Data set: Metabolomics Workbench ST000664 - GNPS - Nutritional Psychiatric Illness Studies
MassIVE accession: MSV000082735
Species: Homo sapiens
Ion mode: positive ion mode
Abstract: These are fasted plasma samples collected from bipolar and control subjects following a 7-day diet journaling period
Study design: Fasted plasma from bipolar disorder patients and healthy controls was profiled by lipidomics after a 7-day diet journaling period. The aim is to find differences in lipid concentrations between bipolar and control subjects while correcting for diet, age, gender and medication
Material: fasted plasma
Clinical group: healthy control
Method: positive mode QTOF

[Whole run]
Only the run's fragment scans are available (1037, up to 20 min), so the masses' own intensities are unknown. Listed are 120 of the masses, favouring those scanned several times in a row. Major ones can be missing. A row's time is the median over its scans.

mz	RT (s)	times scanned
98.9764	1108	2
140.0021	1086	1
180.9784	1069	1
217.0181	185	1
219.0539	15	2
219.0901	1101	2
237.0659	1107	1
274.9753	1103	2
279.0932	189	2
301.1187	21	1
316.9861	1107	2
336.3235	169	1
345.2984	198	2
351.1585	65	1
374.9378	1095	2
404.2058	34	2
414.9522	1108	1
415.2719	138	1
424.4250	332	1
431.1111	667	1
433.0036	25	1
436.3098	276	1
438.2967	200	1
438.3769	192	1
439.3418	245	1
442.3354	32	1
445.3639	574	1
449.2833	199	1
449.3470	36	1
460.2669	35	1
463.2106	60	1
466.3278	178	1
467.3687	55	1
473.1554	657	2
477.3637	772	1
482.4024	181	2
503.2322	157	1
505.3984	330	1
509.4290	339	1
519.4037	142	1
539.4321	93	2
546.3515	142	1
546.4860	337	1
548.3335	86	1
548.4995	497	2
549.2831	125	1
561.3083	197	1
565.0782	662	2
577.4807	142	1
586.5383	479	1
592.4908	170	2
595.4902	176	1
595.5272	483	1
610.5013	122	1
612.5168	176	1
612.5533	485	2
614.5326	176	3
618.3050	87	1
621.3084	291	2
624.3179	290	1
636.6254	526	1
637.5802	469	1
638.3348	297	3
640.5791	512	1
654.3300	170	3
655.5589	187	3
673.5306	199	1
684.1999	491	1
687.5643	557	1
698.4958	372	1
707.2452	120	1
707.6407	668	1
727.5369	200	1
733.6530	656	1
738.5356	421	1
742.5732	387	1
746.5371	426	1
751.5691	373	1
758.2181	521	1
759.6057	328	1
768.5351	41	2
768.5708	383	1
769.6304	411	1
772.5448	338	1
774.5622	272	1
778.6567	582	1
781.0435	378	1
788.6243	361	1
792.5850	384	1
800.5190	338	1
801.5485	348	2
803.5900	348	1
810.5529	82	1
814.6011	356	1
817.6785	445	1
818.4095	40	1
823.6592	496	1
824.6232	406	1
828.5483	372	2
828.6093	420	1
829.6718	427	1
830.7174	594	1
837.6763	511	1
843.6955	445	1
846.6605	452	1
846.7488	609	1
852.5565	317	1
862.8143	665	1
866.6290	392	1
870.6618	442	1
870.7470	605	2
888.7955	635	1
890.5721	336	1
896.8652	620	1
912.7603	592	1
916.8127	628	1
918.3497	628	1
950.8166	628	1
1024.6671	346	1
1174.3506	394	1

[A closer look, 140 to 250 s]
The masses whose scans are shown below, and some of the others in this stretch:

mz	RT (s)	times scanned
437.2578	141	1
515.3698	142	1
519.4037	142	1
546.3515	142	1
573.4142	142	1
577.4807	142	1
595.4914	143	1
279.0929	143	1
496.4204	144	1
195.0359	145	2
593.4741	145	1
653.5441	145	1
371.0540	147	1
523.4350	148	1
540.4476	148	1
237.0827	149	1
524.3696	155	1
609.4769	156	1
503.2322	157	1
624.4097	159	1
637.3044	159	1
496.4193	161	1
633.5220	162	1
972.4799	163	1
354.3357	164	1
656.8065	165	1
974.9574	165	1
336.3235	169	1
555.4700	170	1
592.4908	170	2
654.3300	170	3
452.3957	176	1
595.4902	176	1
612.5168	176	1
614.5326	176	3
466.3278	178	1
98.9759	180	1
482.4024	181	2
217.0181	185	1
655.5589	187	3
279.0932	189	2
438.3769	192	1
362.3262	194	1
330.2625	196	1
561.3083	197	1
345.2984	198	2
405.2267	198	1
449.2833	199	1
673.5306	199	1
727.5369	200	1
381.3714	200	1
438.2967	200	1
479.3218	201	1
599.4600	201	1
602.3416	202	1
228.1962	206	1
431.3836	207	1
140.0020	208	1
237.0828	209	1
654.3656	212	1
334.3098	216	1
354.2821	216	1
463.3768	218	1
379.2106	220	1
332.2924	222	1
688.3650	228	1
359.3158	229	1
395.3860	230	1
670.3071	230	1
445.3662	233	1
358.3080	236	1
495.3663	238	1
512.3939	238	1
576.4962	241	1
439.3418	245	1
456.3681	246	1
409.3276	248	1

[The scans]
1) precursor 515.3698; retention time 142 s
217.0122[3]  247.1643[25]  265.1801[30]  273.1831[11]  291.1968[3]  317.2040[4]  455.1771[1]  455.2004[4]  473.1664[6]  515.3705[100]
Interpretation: Tentative composition C30H52NaO5+. This scan alone may not settle the call.
Fragment ions:
  515.3705: precursor
  291.1968: C18H27O3+
  273.1831: C16H26NaO2+

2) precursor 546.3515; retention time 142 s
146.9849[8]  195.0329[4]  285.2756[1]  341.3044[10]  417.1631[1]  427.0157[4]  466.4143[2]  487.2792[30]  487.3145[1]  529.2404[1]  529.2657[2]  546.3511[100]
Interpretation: Probably LPC 18:0, C26H54NO7P, as [M+Na]+.
Fragment ions:
  546.3511: precursor
  487.2792: C23H45NaO7P+ (loss of C3H9N)
  341.3044: C21H41O3+
  146.9849: C4H4O4P+

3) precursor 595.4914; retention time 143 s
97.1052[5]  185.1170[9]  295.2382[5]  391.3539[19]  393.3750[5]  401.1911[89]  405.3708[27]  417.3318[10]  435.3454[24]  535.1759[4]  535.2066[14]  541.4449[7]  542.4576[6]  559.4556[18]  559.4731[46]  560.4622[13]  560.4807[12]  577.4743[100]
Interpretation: Ion formula C36H67O6+; adduct and structure open. This scan alone may not settle the call.

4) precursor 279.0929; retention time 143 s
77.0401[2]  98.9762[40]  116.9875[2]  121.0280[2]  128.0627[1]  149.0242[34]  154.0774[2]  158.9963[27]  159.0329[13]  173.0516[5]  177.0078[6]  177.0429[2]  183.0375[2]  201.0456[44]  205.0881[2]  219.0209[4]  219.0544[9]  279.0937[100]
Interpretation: [M+H]+ of C18H15OP: Triphenylphosphine oxide, O=P(c1ccccc1)(c1ccccc1)c1ccccc1, or an isomer much like it.

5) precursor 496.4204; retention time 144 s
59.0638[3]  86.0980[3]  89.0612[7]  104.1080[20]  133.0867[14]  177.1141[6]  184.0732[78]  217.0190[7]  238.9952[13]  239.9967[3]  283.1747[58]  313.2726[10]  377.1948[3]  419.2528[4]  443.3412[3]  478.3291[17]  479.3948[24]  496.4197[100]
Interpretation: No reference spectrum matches. No confident formula. Low-mass fragments fit 104.1080 C5H14NO+, 89.0612 C4H9O2+. Possible markers: 104.1080 (choline).

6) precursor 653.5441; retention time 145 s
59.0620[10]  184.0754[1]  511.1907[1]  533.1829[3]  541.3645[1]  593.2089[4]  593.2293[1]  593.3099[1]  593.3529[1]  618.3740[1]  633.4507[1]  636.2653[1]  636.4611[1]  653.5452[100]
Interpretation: Tentative composition C38H73N2O6+. Another ion of the same compound would help confirm this.

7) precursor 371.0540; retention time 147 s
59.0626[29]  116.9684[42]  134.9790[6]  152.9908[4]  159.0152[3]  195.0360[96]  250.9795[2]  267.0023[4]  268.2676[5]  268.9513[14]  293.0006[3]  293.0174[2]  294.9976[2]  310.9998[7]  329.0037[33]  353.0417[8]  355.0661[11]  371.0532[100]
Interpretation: Reads as metal adduct ion.

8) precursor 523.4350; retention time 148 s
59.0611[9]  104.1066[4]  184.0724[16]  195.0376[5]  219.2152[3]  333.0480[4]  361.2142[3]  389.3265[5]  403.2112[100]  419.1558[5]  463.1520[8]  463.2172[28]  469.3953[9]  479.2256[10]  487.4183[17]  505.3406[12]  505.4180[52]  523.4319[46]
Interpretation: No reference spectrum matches. No confident formula. Losses from the precursor: 2 H2O to 487.4183. Low-mass fragments fit 59.0611 C2H7N2+.

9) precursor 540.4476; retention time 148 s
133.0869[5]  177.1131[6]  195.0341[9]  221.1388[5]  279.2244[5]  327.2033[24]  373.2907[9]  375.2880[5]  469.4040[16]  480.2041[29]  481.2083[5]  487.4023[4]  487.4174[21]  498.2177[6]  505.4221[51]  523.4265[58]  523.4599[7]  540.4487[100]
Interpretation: Tentative composition C28H62NO8+. This scan alone may not settle the call.

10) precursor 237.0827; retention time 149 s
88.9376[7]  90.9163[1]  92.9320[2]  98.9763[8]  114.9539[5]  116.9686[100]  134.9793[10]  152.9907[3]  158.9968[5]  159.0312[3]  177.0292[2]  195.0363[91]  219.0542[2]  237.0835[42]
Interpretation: Reads as inorganic or metal-containing ion.

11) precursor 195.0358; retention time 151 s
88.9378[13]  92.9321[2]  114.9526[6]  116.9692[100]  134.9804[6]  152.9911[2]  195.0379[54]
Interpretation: Reads as inorganic or metal-containing ion.

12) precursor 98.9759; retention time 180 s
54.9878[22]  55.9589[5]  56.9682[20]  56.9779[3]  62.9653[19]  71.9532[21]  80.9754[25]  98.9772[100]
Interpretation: Reads as inorganic or metal-containing ion.

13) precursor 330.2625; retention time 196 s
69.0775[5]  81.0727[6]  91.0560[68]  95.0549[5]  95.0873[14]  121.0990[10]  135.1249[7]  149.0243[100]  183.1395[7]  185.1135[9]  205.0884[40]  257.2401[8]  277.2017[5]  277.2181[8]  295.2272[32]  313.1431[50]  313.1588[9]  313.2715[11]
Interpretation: Tentative composition C18H36NO4+. This spectrum alone may not be enough to confirm it.

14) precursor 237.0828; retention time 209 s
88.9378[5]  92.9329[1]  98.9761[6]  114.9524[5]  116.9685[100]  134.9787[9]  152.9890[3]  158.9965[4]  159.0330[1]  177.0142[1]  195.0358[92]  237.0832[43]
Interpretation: Reads as inorganic or metal-containing ion.

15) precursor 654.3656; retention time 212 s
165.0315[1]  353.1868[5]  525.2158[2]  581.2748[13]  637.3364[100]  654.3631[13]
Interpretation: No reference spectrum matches. Candidate ion formulas, none certain: C41H47F3N3O+, score 0.09; C40H49FN3O4+, score 0.09.

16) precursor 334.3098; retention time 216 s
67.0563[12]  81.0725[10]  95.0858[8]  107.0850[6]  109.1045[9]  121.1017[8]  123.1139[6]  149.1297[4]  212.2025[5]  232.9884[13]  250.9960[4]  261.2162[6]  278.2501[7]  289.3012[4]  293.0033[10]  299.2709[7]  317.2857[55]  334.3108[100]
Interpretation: Ion formula C22H40NO+; adduct and structure open. This scan alone may not settle the call.
Fragment ions:
  334.3108: precursor
  317.2857: C22H37O+ (loss of NH3)
  278.2501: C18H32NO+ (loss of C4H8)
  212.2025: C13H26NO+ (loss of C9H14)
  121.1017: C9H13+
  107.0850: C8H11+
  95.0858: C7H11+

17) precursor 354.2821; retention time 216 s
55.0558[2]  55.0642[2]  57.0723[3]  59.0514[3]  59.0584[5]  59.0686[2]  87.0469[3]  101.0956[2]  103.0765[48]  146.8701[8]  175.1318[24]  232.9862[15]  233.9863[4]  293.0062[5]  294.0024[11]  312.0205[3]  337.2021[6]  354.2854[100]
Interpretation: Tentative composition C17H40NO6+. This scan alone may not settle the call.

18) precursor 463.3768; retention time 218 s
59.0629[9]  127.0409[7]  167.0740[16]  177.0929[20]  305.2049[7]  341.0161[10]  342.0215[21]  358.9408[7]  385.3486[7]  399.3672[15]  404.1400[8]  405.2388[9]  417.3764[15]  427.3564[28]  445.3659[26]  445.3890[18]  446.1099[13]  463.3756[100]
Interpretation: Tentative composition C29H51O4+.

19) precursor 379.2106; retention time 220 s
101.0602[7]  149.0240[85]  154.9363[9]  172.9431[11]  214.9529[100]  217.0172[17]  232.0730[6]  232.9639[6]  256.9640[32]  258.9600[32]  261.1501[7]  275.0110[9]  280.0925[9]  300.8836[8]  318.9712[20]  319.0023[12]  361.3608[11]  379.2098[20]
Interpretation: Tentative composition C21H31O6+. Another ion of the same compound would help confirm this. Much of the strong signal is not assigned to this ion.

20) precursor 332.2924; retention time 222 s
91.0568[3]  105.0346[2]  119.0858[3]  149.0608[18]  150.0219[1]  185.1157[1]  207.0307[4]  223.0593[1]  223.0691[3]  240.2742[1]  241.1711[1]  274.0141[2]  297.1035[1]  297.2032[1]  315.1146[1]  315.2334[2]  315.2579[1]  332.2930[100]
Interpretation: Tentative composition C20H39NNaO+. Another ion of the same compound would help confirm this.

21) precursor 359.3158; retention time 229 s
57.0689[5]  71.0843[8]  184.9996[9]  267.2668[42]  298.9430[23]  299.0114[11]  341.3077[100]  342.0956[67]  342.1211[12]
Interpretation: Tentative composition C21H43O4+. This scan alone may not settle the call.
Fragment ions:
  341.3077: C21H41O3+ (loss of H2O)
  267.2668: C18H35O+ (loss of C3H8O3)
  57.0689: C4H9+

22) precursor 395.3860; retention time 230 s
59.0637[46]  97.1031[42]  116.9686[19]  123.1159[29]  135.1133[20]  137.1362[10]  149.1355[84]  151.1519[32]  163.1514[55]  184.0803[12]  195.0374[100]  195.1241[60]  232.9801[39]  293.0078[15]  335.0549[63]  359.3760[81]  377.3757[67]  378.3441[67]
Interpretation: Tentative composition C26H51O2+. This scan alone may not settle the call.

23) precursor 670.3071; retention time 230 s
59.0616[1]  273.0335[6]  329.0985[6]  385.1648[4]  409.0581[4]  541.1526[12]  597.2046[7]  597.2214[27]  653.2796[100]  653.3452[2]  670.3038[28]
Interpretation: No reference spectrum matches. Candidate ion formulas, none certain: C38H44N3O8+, score 0.31.

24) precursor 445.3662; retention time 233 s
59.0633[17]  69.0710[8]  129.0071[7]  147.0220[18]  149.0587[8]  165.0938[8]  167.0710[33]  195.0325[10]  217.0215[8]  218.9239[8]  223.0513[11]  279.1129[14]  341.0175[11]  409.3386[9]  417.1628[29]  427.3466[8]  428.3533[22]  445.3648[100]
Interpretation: Tentative composition C29H49O3+.

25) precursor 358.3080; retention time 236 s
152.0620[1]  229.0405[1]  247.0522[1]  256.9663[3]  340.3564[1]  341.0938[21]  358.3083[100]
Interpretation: Ion formula C22H41NNaO+; adduct and structure open. Another ion of the same compound would help confirm this.

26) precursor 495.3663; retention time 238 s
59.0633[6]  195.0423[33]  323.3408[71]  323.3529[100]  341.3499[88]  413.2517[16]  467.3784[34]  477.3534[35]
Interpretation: Tentative composition C29H51O6+. Another ion of the same compound would help confirm this.

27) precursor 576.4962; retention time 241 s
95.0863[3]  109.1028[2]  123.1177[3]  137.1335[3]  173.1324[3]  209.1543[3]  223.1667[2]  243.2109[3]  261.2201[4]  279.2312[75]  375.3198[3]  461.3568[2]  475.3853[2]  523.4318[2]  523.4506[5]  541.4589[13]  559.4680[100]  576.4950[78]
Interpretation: Ion C36H66NO4+, likely [M+NH4]+ of C36H62O4; structure open.

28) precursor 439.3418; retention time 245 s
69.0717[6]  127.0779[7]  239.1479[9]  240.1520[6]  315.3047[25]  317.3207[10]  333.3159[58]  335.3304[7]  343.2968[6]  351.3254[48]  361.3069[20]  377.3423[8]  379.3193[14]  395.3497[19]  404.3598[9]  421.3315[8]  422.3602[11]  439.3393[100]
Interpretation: Ion C26H47O5+, likely [M+H]+ of C26H46O5; structure open.
Candidates for C26H46O5 [M+H]+, with the chance of each:
  CCCCCCCCCCCCCCCCCC=C1CC(CO)(COC(C)=O)OC1=O (46%)
  not listed (54%)
Fragment ions:
  439.3393: precursor
  421.3315: C26H45O4+ (loss of H2O)
  395.3497: C25H47O3+ (loss of CO2)
  379.3193: C24H43O3+ (loss of C2H4O2)
  377.3423: C25H45O2+ (loss of CH2O3)
  351.3254: C23H43O2+ (loss of C3H4O3)
  335.3304: C23H43O+ (loss of C3H4O4)
  333.3159: C23H41O+ (loss of C3H6O4)
  317.3207: C23H41+ (loss of C3H6O5)
  315.3047: C23H39+ (loss of C3H8O5)

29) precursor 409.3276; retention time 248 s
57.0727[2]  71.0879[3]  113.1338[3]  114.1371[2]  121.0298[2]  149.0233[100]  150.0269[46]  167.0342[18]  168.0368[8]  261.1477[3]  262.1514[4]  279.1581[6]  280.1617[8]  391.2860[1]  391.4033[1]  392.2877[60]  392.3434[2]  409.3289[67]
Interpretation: Ion formula C23H46NaO4+; adduct and structure open. Another ion of the same compound would help confirm this.

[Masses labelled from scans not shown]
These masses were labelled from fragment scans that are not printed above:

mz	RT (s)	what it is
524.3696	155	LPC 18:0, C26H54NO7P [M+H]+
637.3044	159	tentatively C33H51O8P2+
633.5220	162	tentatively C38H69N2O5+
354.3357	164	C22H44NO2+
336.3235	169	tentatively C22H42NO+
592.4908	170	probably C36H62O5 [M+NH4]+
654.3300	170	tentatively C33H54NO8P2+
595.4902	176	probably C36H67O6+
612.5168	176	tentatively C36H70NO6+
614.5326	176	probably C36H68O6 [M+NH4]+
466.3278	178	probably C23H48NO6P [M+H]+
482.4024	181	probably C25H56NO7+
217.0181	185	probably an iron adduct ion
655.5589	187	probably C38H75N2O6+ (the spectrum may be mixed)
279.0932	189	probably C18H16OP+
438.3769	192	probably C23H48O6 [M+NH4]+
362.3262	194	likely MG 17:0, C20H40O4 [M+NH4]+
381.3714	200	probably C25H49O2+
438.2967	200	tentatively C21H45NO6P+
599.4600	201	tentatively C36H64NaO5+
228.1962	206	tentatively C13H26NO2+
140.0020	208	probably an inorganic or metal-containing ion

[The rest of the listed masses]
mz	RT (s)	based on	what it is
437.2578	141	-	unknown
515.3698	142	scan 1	tentatively C30H52NaO5+
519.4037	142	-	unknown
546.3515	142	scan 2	likely LPC 18:0, C26H54NO7P [M+Na]+
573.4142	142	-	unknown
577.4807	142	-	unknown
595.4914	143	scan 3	probably C36H67O6+
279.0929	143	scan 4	likely Triphenylphosphine oxide or an isomer, C18H15OP [M+H]+, usually a lab contaminant
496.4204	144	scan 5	unknown
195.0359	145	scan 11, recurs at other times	probably an inorganic or metal-containing ion (perhaps background, or a peak's tail)
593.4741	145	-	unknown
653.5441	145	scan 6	tentatively C38H73N2O6+
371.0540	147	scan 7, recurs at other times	probably a metal adduct ion (perhaps background, or a peak's tail)
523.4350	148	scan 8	unknown
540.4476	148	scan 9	tentatively C28H62NO8+
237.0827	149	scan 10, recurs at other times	probably an inorganic or metal-containing ion (perhaps background, or a peak's tail)
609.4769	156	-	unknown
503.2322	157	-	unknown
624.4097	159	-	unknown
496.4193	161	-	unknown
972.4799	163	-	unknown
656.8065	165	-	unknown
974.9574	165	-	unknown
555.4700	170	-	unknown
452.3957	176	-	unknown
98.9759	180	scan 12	probably an inorganic or metal-containing ion
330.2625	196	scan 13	tentatively C18H36NO4+
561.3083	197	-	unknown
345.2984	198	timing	probably [M+H]+ of the molecule that gives 362.3262 (likely MG 17:0)
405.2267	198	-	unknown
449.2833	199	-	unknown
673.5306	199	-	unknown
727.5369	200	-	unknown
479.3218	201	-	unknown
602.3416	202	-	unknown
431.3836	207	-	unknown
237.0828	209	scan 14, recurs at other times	probably an inorganic or metal-containing ion (perhaps background, or a peak's tail)
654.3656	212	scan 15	unknown
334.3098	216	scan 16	probably C22H40NO+
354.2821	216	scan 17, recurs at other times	tentatively C17H40NO6+ (perhaps background, or a peak's tail)
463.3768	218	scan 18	tentatively C29H51O4+
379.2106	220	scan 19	tentatively C21H31O6+ (the spectrum may be mixed)
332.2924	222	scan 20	tentatively C20H39NNaO+
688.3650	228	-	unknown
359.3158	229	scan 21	tentatively C21H43O4+
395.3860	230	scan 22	tentatively C26H51O2+
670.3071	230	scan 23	unknown
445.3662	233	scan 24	tentatively C29H49O3+
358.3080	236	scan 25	probably C22H41NNaO+
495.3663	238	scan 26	tentatively C29H51O6+
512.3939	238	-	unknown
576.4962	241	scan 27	probably C36H62O4 [M+NH4]+
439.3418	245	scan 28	probably C26H46O5 [M+H]+
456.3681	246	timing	probably [M+NH4]+ of the molecule that gives 439.3418 (C26H46O5)
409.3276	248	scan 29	probably C23H46NaO4+

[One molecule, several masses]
- At 194 s, 2 masses probably come from one molecule, likely MG 17:0 (C20H40O4): 362.3262 [M+NH4]+ and 345.2984 [M+H]+.
- At 245 s, 2 masses probably come from one molecule, C26H46O5: 439.3418 [M+H]+ and 456.3681 [M+NH4]+.